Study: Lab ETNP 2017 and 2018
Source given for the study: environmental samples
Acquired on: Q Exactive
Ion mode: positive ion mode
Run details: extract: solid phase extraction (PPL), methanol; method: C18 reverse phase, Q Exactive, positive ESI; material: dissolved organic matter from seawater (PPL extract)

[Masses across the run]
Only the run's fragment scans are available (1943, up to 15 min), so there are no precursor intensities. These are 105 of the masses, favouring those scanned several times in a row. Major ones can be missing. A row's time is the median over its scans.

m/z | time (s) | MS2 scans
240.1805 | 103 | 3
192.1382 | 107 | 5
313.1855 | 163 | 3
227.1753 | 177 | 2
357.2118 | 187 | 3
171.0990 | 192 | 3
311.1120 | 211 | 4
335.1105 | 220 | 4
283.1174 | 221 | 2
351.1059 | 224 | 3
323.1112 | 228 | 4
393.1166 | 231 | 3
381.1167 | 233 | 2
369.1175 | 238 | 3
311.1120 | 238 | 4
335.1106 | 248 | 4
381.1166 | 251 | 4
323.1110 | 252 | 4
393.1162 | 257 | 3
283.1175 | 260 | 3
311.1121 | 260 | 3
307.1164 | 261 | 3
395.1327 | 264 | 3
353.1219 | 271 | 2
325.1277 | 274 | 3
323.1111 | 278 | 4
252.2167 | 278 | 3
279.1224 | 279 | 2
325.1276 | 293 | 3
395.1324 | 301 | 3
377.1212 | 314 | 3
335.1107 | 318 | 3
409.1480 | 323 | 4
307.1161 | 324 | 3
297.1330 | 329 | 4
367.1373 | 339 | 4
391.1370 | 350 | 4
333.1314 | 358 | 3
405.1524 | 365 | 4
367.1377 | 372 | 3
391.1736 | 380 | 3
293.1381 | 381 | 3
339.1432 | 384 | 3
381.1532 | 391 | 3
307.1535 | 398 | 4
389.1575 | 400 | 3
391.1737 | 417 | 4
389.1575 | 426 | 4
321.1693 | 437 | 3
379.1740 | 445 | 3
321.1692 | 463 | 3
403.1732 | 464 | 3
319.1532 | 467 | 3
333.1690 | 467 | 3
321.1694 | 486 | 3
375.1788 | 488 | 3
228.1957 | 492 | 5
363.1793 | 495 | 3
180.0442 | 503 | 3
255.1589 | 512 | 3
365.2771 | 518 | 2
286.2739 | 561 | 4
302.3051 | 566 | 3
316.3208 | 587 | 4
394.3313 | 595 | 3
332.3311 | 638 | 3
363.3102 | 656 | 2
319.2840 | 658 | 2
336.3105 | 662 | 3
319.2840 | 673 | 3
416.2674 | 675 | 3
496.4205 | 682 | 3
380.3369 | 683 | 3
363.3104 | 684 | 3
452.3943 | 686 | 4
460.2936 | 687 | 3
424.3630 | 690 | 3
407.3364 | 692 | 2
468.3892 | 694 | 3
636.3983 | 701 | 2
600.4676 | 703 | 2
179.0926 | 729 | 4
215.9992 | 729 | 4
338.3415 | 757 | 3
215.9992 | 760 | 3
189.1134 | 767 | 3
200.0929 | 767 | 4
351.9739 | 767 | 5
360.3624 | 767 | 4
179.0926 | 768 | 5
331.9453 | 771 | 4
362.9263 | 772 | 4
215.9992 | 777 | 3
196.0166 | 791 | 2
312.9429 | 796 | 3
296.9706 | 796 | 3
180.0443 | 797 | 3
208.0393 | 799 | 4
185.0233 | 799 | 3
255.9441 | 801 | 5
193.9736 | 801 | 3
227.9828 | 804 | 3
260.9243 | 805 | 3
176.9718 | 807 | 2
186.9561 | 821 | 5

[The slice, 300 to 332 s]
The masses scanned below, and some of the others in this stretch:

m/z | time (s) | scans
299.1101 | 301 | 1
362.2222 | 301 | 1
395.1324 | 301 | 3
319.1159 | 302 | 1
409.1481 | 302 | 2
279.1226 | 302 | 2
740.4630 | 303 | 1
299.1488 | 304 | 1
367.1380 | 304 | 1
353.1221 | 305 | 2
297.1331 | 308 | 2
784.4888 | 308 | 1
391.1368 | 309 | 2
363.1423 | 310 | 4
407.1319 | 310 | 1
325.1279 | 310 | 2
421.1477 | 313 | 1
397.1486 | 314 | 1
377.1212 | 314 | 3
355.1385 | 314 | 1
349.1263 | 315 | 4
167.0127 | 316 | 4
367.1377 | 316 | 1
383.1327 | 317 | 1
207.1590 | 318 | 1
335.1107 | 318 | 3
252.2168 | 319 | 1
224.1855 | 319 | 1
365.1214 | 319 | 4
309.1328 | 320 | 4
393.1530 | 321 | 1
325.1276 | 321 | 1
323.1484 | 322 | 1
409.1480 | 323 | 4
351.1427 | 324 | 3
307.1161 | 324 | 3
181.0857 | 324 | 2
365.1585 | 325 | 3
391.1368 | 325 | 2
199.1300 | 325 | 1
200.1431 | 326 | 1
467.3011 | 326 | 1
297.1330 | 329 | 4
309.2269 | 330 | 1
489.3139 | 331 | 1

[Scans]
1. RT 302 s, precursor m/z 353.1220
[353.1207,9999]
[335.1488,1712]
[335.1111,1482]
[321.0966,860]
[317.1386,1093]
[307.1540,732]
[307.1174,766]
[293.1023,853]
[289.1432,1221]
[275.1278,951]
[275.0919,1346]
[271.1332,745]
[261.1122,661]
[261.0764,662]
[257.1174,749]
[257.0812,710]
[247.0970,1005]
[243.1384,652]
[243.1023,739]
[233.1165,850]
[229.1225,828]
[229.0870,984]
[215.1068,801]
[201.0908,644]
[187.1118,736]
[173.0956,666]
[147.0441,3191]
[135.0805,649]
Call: Mass differences fit H2O to 335.1111, CH4O to 321.0966, CH2O2 to 307.1174. Small ions: 173.0956 C12H13O+, 135.0805 C9H11O+.

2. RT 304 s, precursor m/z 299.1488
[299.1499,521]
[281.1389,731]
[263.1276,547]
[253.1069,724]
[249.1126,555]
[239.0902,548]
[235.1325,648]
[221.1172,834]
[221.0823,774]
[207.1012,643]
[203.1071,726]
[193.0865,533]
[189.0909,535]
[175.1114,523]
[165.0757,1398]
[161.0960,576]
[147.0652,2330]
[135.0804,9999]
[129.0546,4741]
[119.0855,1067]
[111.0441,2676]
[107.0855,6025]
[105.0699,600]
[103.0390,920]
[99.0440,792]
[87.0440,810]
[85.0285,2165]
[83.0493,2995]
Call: Ion C15H23O6+, likely [M+H]+ of C15H22O6; structure open.
Peak assignments: 83.0493: C5H7O+; 85.0285: C4H5O2+; 87.0440: C4H7O2+; 99.0440: C5H7O2+; 103.0390: C4H7O3+; 105.0699: C8H9+; 107.0855: C8H11+; 111.0441: C6H7O2+; 119.0855: C9H11+; 129.0546: C6H9O3+; 135.0804: C9H11O+; 147.0652: C6H11O4+; 161.0960: C11H13O+; 165.0757: C6H13O5+; 175.1114: C12H15O+; 189.0909: C12H13O2+; 193.0865: C11H13O3+; 203.1071: C13H15O2+; 207.1012: C12H15O3+ loss of C3H8O3; 221.1172: C13H17O3+ loss of C2H6O3; 235.1325: C14H19O3+ loss of CH2O2 + H2O; 249.1126: C14H17O4+; 253.1069: C13H17O5+ loss of C2H6O; 263.1276: C15H19O4+ loss of 2 H2O; 281.1389: C15H21O5+ loss of H2O; 299.1499: C15H23O6+ precursor

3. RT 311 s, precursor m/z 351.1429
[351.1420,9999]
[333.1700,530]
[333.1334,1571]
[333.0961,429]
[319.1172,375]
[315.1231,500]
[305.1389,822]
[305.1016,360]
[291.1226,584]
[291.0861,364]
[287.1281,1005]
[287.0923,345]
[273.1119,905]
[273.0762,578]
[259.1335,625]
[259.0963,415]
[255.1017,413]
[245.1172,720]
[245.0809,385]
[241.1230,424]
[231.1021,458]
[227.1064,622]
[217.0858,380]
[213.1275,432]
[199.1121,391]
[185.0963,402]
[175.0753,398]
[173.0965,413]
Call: Ion formula probably C18H23O7+.
Peak assignments: 173.0965: C12H13O+; 175.0753: C11H11O2+; 185.0963: C13H13O+; 199.1121: C14H15O+; 213.1275: C15H17O+; 217.0858: C13H13O3+; 227.1064: C15H15O2+; 231.1021: C14H15O3+; 241.1230: C16H17O2+; 245.0809: C14H13O4+; 245.1172: C15H17O3+; 255.1017: C16H15O3+; 259.0963: C15H15O4+ loss of C3H8O3; 259.1335: C16H19O3+ loss of C2H4O4; 273.0762: C15H13O5+; 273.1119: C16H17O4+ loss of C2H6O3; 287.1281: C17H19O4+ loss of CH2O2 + H2O; 291.0861: C15H15O6+ loss of C3H8O; 291.1226: C16H19O5+ loss of C2H4O2; 305.1016: C16H17O6+ loss of C2H6O; 305.1389: C17H21O5+ loss of CH2O2; 315.1231: C18H19O5+ loss of 2 H2O; 319.1172: C17H19O6+ loss of CH4O; 333.1334: C18H21O6+ loss of H2O; 351.1420: C18H23O7+ precursor

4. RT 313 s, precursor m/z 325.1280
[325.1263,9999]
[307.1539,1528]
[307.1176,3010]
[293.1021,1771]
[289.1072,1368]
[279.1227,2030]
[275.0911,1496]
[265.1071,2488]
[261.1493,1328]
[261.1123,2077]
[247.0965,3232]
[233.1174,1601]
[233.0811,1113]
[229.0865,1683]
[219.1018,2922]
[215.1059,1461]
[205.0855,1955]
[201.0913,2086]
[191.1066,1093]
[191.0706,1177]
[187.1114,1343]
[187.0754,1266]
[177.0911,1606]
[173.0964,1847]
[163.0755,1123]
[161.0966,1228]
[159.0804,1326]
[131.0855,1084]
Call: Ion C16H21O7+, likely [M+H]+ of C16H20O7; structure open.
Peak assignments: 131.0855: C10H11+; 159.0804: C11H11O+; 161.0966: C11H13O+; 163.0755: C10H11O2+; 173.0964: C12H13O+; 177.0911: C11H13O2+; 187.0754: C12H11O2+; 187.1114: C13H15O+; 191.0706: C11H11O3+; 191.1066: C12H15O2+; 201.0913: C13H13O2+; 205.0855: C12H13O3+; 215.1059: C14H15O2+; 219.1018: C13H15O3+; 229.0865: C14H13O3+; 233.0811: C13H13O4+ loss of C3H8O3; 233.1174: C14H17O3+ loss of C2H4O4; 247.0965: C14H15O4+ loss of C2H6O3; 261.1123: C15H17O4+ loss of CH2O2 + H2O; 265.1071: C14H17O5+ loss of C2H4O2; 275.0911: C15H15O5+; 279.1227: C15H19O5+ loss of CH2O2; 289.1072: C16H17O5+ loss of 2 H2O; 293.1021: C15H17O6+ loss of CH4O; 307.1176: C16H19O6+ loss of H2O; 325.1263: C16H21O7+ precursor

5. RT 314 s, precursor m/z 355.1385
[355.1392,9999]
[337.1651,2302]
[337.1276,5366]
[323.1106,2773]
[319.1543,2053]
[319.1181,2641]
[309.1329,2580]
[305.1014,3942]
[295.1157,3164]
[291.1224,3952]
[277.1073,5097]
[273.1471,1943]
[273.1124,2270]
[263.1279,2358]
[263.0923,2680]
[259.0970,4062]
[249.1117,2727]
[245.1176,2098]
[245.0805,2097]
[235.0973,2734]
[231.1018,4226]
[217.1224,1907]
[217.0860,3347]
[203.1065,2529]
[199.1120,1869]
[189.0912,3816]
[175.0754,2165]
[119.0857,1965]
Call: Ion C17H23O8+, likely [M+H]+ of C17H22O8; structure open.
Peak assignments: 119.0857: C9H11+; 175.0754: C11H11O2+; 189.0912: C12H13O2+; 199.1120: C14H15O+; 203.1065: C13H15O2+; 217.0860: C13H13O3+; 217.1224: C14H17O2+; 231.1018: C14H15O3+; 235.0973: C13H15O4+; 245.0805: C14H13O4+; 245.1176: C15H17O3+; 249.1117: C14H17O4+; 259.0970: C15H15O4+; 263.0923: C14H15O5+ loss of C3H8O3; 263.1279: C15H19O4+ loss of C2H4O4; 273.1124: C16H17O4+; 277.1073: C15H17O5+ loss of C2H6O3; 291.1224: C16H19O5+ loss of CH2O2 + H2O; 305.1014: C16H17O6+; 309.1329: C16H21O6+ loss of CH2O2; 319.1181: C17H19O6+ loss of 2 H2O; 337.1276: C17H21O7+ loss of H2O; 355.1392: C17H23O8+ precursor

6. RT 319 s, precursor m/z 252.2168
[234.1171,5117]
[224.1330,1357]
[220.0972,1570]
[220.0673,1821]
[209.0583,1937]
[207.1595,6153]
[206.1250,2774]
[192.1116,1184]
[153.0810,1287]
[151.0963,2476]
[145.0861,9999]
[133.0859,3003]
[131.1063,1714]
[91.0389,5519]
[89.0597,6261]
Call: Ion formula probably C12H30NO4+. A better scan would help confirm this.

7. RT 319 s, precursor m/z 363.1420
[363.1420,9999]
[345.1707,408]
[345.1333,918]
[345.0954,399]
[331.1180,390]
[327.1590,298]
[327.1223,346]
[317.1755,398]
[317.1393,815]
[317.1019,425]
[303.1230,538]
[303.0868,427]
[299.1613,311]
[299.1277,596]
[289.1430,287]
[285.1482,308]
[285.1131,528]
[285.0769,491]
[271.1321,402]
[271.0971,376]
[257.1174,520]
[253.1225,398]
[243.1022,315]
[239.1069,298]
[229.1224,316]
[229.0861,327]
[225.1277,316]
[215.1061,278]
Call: Mass differences fit C2H2O3 to 289.1430.

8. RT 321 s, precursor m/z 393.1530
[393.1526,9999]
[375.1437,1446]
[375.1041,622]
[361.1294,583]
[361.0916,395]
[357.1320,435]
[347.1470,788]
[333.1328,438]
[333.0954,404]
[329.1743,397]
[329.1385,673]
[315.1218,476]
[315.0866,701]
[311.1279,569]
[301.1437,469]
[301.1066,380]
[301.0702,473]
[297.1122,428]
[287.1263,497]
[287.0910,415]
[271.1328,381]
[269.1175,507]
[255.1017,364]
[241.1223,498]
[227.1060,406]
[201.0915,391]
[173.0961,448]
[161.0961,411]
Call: Ion C20H25O8+, likely [M+H]+ of C20H24O8; structure open. A better scan would help confirm this.
Peak assignments: 161.0961: C11H13O+; 173.0961: C12H13O+; 201.0915: C13H13O2+; 227.1060: C15H15O2+; 241.1223: C16H17O2+; 255.1017: C16H15O3+; 269.1175: C17H17O3+; 271.1328: C17H19O3+; 287.0910: C16H15O5+; 297.1122: C18H17O4+; 301.1066: C17H17O5+ loss of C3H8O3; 301.1437: C18H21O4+ loss of C2H4O4; 311.1279: C19H19O4+; 315.0866: C17H15O6+; 315.1218: C18H19O5+ loss of C2H6O3; 329.1385: C19H21O5+ loss of CH2O2 + H2O; 333.1328: C18H21O6+ loss of C2H4O2; 375.1437: C20H23O7+ loss of H2O; 393.1526: C20H25O8+ precursor

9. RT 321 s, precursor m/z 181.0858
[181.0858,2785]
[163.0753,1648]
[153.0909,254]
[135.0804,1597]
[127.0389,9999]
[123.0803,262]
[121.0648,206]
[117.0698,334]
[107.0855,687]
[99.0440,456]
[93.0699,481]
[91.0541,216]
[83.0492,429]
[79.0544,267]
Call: Ion C10H13O3+, likely [M+H]+ of C10H12O3; structure open.
Peak assignments: 83.0492: C5H7O+ loss of C5H6O2; 93.0699: C7H9+ loss of C3H4O3; 99.0440: C5H7O2+ loss of C5H6O; 107.0855: C8H11+ loss of C2H2O3; 127.0389: C6H7O3+ loss of C4H6; 135.0804: C9H11O+ loss of CH2O2; 163.0753: C10H11O2+ loss of H2O; 181.0858: C10H13O3+ precursor
Possible structures for C10H12O3 [M+H]+ (probability): 4-ethenyl-4,4a,5,6-tetrahydro-3H-pyrano[3,4-c]pyran-8-one, C=CC1COC=C2C(=O)OCCC21: 0.10; none of these: 0.90

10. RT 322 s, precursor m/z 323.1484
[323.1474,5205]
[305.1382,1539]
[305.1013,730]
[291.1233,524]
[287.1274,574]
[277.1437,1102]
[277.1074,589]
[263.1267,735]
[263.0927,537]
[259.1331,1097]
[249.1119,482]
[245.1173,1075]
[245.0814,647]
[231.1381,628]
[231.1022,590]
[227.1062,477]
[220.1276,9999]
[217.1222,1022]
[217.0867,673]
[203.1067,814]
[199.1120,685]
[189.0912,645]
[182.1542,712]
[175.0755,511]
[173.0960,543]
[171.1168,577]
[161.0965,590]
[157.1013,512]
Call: Ion formula probably C17H23O6+.

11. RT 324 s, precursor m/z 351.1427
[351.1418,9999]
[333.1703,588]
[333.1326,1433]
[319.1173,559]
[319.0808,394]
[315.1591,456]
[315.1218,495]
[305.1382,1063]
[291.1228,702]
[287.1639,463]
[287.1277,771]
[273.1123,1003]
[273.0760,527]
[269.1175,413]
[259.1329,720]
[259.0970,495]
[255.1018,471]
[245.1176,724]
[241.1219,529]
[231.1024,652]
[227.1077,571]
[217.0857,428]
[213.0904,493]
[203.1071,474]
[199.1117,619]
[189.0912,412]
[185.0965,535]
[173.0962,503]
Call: Ion C18H23O7+, likely [M+H]+ of C18H22O7; structure open. A better scan would help confirm this.
Peak assignments: 173.0962: C12H13O+; 185.0965: C13H13O+; 189.0912: C12H13O2+; 199.1117: C14H15O+; 203.1071: C13H15O2+; 213.0904: C14H13O2+; 217.0857: C13H13O3+; 231.1024: C14H15O3+; 241.1219: C16H17O2+; 245.1176: C15H17O3+; 255.1018: C16H15O3+; 259.0970: C15H15O4+ loss of C3H8O3; 259.1329: C16H19O3+ loss of C2H4O4; 269.1175: C17H17O3+; 273.0760: C15H13O5+; 273.1123: C16H17O4+ loss of C2H6O3; 287.1277: C17H19O4+ loss of CH2O2 + H2O; 291.1228: C16H19O5+ loss of C2H4O2; 305.1382: C17H21O5+ loss of CH2O2; 315.1218: C18H19O5+ loss of 2 H2O; 319.1173: C17H19O6+ loss of CH4O; 333.1326: C18H21O6+ loss of H2O; 351.1418: C18H23O7+ precursor

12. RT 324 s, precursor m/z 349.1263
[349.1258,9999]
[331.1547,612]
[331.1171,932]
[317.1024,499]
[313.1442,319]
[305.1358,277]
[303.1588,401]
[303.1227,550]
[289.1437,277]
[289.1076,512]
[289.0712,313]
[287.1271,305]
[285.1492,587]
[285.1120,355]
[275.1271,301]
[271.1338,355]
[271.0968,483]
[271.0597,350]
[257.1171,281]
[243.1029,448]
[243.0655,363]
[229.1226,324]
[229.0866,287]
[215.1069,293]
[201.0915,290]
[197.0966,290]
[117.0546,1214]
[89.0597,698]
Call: Mass differences fit H2O to 331.1171, CO2 to 305.1358, C2H2O3 to 275.1271. Small ions: 117.0546 C5H9O3+, 89.0597 C4H9O2+. Commonly read as 89.0597 (polyethylene glycol unit), though other structures fit.

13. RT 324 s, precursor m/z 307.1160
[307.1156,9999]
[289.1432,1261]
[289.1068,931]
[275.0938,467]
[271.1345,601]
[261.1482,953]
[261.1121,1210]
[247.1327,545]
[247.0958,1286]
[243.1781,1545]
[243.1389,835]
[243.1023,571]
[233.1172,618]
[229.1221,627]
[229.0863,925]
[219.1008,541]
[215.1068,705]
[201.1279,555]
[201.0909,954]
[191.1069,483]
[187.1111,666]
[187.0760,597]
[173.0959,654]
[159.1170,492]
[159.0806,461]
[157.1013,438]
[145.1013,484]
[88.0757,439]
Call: Ion formula probably C14H20NaO6+. Another ion of the same compound would help confirm this.
Peak assignments: 145.1013: C11H13+; 157.1013: C12H13+; 159.0806: C11H11O+; 159.1170: C12H15+; 173.0959: C12H13O+; 187.0760: C12H11O2+; 187.1111: C13H15O+; 191.1069: C12H15O2+; 201.0909: C13H13O2+; 215.1068: C14H15O2+; 219.1008: C13H15O3+; 229.0863: C14H13O3+; 233.1172: C14H17O3+; 247.0958: C14H15O4+; 307.1156: C14H20NaO6+ precursor

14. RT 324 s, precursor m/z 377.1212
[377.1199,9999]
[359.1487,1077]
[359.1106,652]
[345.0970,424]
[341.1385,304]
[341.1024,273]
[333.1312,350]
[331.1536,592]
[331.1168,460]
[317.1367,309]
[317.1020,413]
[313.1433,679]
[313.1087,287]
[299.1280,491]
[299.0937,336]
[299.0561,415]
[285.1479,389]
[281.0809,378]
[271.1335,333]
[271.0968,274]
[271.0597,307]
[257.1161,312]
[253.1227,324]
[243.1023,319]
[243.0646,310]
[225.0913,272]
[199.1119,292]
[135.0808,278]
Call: Comes out with scan 5, and together they fit one molecule, C17H22O8, as [M+H]+ there and [M+Na]+ here. From this scan alone: Mass differences fit H2O to 359.1106, CO2 to 333.1312, CH2O2 to 331.1168. Small ions: 135.0808 C9H11O+.

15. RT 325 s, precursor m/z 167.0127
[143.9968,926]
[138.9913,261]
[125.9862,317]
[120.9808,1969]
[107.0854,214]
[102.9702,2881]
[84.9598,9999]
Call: Likely inorganic or metal-containing ion.

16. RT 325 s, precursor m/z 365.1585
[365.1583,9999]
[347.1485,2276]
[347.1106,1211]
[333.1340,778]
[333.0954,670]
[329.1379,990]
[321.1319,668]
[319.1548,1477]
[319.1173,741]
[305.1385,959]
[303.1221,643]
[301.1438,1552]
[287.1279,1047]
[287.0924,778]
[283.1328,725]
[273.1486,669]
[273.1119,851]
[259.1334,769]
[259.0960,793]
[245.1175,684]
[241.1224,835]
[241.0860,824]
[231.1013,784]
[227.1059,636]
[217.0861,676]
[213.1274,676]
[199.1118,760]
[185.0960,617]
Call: Ion formula probably C19H25O7+.
Peak assignments: 185.0960: C13H13O+; 199.1118: C14H15O+; 213.1274: C15H17O+; 217.0861: C13H13O3+; 227.1059: C15H15O2+; 231.1013: C14H15O3+; 241.1224: C16H17O2+; 245.1175: C15H17O3+; 259.0960: C15H15O4+; 259.1334: C16H19O3+; 273.1119: C16H17O4+ loss of C3H8O3; 273.1486: C17H21O3+ loss of C2H4O4; 283.1328: C18H19O3+; 287.1279: C17H19O4+ loss of C2H6O3; 301.1438: C18H21O4+ loss of CH2O2 + H2O; 303.1221: C17H19O5+ loss of C2H6O2; 305.1385: C17H21O5+ loss of C2H4O2; 319.1173: C17H19O6+ loss of C2H6O; 319.1548: C18H23O5+ loss of CH2O2; 329.1379: C19H21O5+ loss of 2 H2O; 333.1340: C18H21O6+ loss of CH4O; 347.1485: C19H23O6+ loss of H2O; 365.1583: C19H25O7+ precursor

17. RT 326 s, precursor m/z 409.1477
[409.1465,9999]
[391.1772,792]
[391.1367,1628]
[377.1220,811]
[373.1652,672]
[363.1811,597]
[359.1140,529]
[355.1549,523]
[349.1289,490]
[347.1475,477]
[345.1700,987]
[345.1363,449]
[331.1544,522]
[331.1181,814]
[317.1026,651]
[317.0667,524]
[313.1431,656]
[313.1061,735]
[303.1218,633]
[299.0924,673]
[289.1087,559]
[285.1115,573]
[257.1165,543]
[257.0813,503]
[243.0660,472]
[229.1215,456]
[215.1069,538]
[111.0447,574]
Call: Mass differences fit H2O to 391.1367, CH4O to 377.1220.

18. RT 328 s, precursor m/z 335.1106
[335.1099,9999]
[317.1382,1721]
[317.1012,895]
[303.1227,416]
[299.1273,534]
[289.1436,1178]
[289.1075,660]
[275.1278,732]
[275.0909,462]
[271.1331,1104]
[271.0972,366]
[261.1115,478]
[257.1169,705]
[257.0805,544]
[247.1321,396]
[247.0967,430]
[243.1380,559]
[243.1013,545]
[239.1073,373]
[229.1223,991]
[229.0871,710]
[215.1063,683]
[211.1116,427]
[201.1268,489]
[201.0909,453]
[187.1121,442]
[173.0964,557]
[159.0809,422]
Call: Likely calcium adduct ion: CaC15H23N2O2S+.

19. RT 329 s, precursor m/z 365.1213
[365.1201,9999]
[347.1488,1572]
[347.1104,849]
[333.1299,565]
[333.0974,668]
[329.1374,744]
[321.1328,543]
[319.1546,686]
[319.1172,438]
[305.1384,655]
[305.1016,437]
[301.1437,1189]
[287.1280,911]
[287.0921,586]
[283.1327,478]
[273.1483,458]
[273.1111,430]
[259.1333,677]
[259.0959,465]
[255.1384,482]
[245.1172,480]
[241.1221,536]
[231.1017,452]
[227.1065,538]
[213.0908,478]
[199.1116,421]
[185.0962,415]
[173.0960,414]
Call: Mass differences fit H2O to 347.1104, CO2 to 321.1328, CH2O2 to 319.1172, C2H4O2 to 305.1016.

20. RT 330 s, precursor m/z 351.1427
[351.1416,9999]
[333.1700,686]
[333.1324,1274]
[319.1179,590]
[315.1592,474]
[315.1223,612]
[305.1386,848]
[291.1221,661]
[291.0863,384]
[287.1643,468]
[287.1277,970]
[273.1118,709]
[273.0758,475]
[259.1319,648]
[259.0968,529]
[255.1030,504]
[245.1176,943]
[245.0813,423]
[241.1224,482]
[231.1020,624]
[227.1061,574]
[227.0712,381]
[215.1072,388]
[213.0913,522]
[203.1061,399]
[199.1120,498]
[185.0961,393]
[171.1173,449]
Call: Ion C18H23O7+, likely [M+H]+ of C18H22O7; structure open.
Peak assignments: 171.1173: C13H15+; 185.0961: C13H13O+; 199.1120: C14H15O+; 203.1061: C13H15O2+; 213.0913: C14H13O2+; 215.1072: C14H15O2+; 227.1061: C15H15O2+; 231.1020: C14H15O3+; 241.1224: C16H17O2+; 245.0813: C14H13O4+; 245.1176: C15H17O3+; 259.0968: C15H15O4+ loss of C3H8O3; 259.1319: C16H19O3+ loss of C2H4O4; 273.0758: C15H13O5+; 273.1118: C16H17O4+ loss of C2H6O3; 287.1277: C17H19O4+ loss of CH2O2 + H2O; 291.0863: C15H15O6+ loss of C3H8O; 291.1221: C16H19O5+ loss of C2H4O2; 305.1386: C17H21O5+ loss of CH2O2; 315.1223: C18H19O5+ loss of 2 H2O; 319.1179: C17H19O6+ loss of CH4O; 333.1324: C18H21O6+ loss of H2O; 351.1416: C18H23O7+ precursor

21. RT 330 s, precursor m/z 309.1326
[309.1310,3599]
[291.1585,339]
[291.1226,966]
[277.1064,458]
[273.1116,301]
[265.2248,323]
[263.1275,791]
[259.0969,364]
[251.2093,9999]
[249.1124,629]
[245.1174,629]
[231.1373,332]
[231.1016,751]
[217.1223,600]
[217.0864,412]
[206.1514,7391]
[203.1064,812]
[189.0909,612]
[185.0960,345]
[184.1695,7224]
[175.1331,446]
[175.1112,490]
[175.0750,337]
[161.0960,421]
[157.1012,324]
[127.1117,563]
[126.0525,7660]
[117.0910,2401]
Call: Small ions: 127.1117 C8H15O+, 117.0910 C6H13O2+.

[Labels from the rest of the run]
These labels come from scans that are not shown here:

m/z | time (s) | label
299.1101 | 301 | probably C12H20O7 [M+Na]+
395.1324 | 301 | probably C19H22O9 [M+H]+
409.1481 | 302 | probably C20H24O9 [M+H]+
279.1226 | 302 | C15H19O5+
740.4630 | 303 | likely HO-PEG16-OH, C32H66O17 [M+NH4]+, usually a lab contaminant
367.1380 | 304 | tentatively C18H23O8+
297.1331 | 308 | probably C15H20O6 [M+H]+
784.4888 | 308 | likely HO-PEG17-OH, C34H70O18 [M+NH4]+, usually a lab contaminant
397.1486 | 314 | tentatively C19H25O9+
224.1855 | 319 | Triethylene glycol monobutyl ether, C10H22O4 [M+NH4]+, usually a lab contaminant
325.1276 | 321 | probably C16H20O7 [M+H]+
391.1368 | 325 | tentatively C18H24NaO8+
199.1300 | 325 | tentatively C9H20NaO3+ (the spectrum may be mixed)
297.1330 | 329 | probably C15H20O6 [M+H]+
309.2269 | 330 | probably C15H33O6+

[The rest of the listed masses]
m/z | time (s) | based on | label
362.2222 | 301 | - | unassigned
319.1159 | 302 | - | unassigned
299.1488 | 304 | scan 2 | probably C15H22O6 [M+H]+
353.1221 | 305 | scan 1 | unassigned
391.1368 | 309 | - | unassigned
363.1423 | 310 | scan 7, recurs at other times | unassigned (perhaps background, or a peak's tail)
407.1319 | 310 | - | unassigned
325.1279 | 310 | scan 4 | probably C16H20O7 [M+H]+
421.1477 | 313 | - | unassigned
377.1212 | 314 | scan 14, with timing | probably [M+Na]+ of the molecule that gives 355.1385 (C17H22O8)
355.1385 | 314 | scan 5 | probably C17H22O8 [M+H]+
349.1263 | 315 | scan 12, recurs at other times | unassigned (perhaps background, or a peak's tail)
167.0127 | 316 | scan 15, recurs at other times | probably an inorganic or metal-containing ion (perhaps background, or a peak's tail)
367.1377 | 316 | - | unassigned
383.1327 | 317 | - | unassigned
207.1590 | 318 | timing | probably [M+H]+ of the molecule that gives 224.1855 (Triethylene glycol monobutyl ether), usually a lab contaminant
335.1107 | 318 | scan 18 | probably a calcium adduct ion
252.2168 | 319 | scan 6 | tentatively C12H30NO4+
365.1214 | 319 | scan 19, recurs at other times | unassigned (perhaps background, or a peak's tail)
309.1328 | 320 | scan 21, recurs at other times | unassigned (perhaps background, or a peak's tail)
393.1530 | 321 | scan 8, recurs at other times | probably C20H24O8 [M+H]+ (perhaps background, or a peak's tail)
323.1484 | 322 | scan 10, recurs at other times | tentatively C17H23O6+ (perhaps background, or a peak's tail)
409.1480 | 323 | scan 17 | unassigned
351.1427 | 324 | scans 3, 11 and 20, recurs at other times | probably C18H22O7 [M+H]+ (perhaps background, or a peak's tail)
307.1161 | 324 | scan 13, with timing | tentatively C14H20NaO6+, though it may just be [M+H-H2O]+ of the molecule that gives 325.1276 (C16H20O7)
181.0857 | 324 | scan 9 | probably C10H12O3 [M+H]+
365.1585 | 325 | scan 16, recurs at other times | tentatively C19H25O7+ (perhaps background, or a peak's tail)
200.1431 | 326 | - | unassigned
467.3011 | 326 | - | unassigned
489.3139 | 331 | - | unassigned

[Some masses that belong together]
- At 314 s, 2 masses probably come from one molecule, C17H22O8: 355.1385 [M+H]+ and 377.1212 [M+Na]+.
- At 319 s, 2 masses probably come from one molecule, Triethylene glycol monobutyl ether (C10H22O4), usually a lab contaminant: 224.1855 [M+NH4]+ and 207.1590 [M+H]+.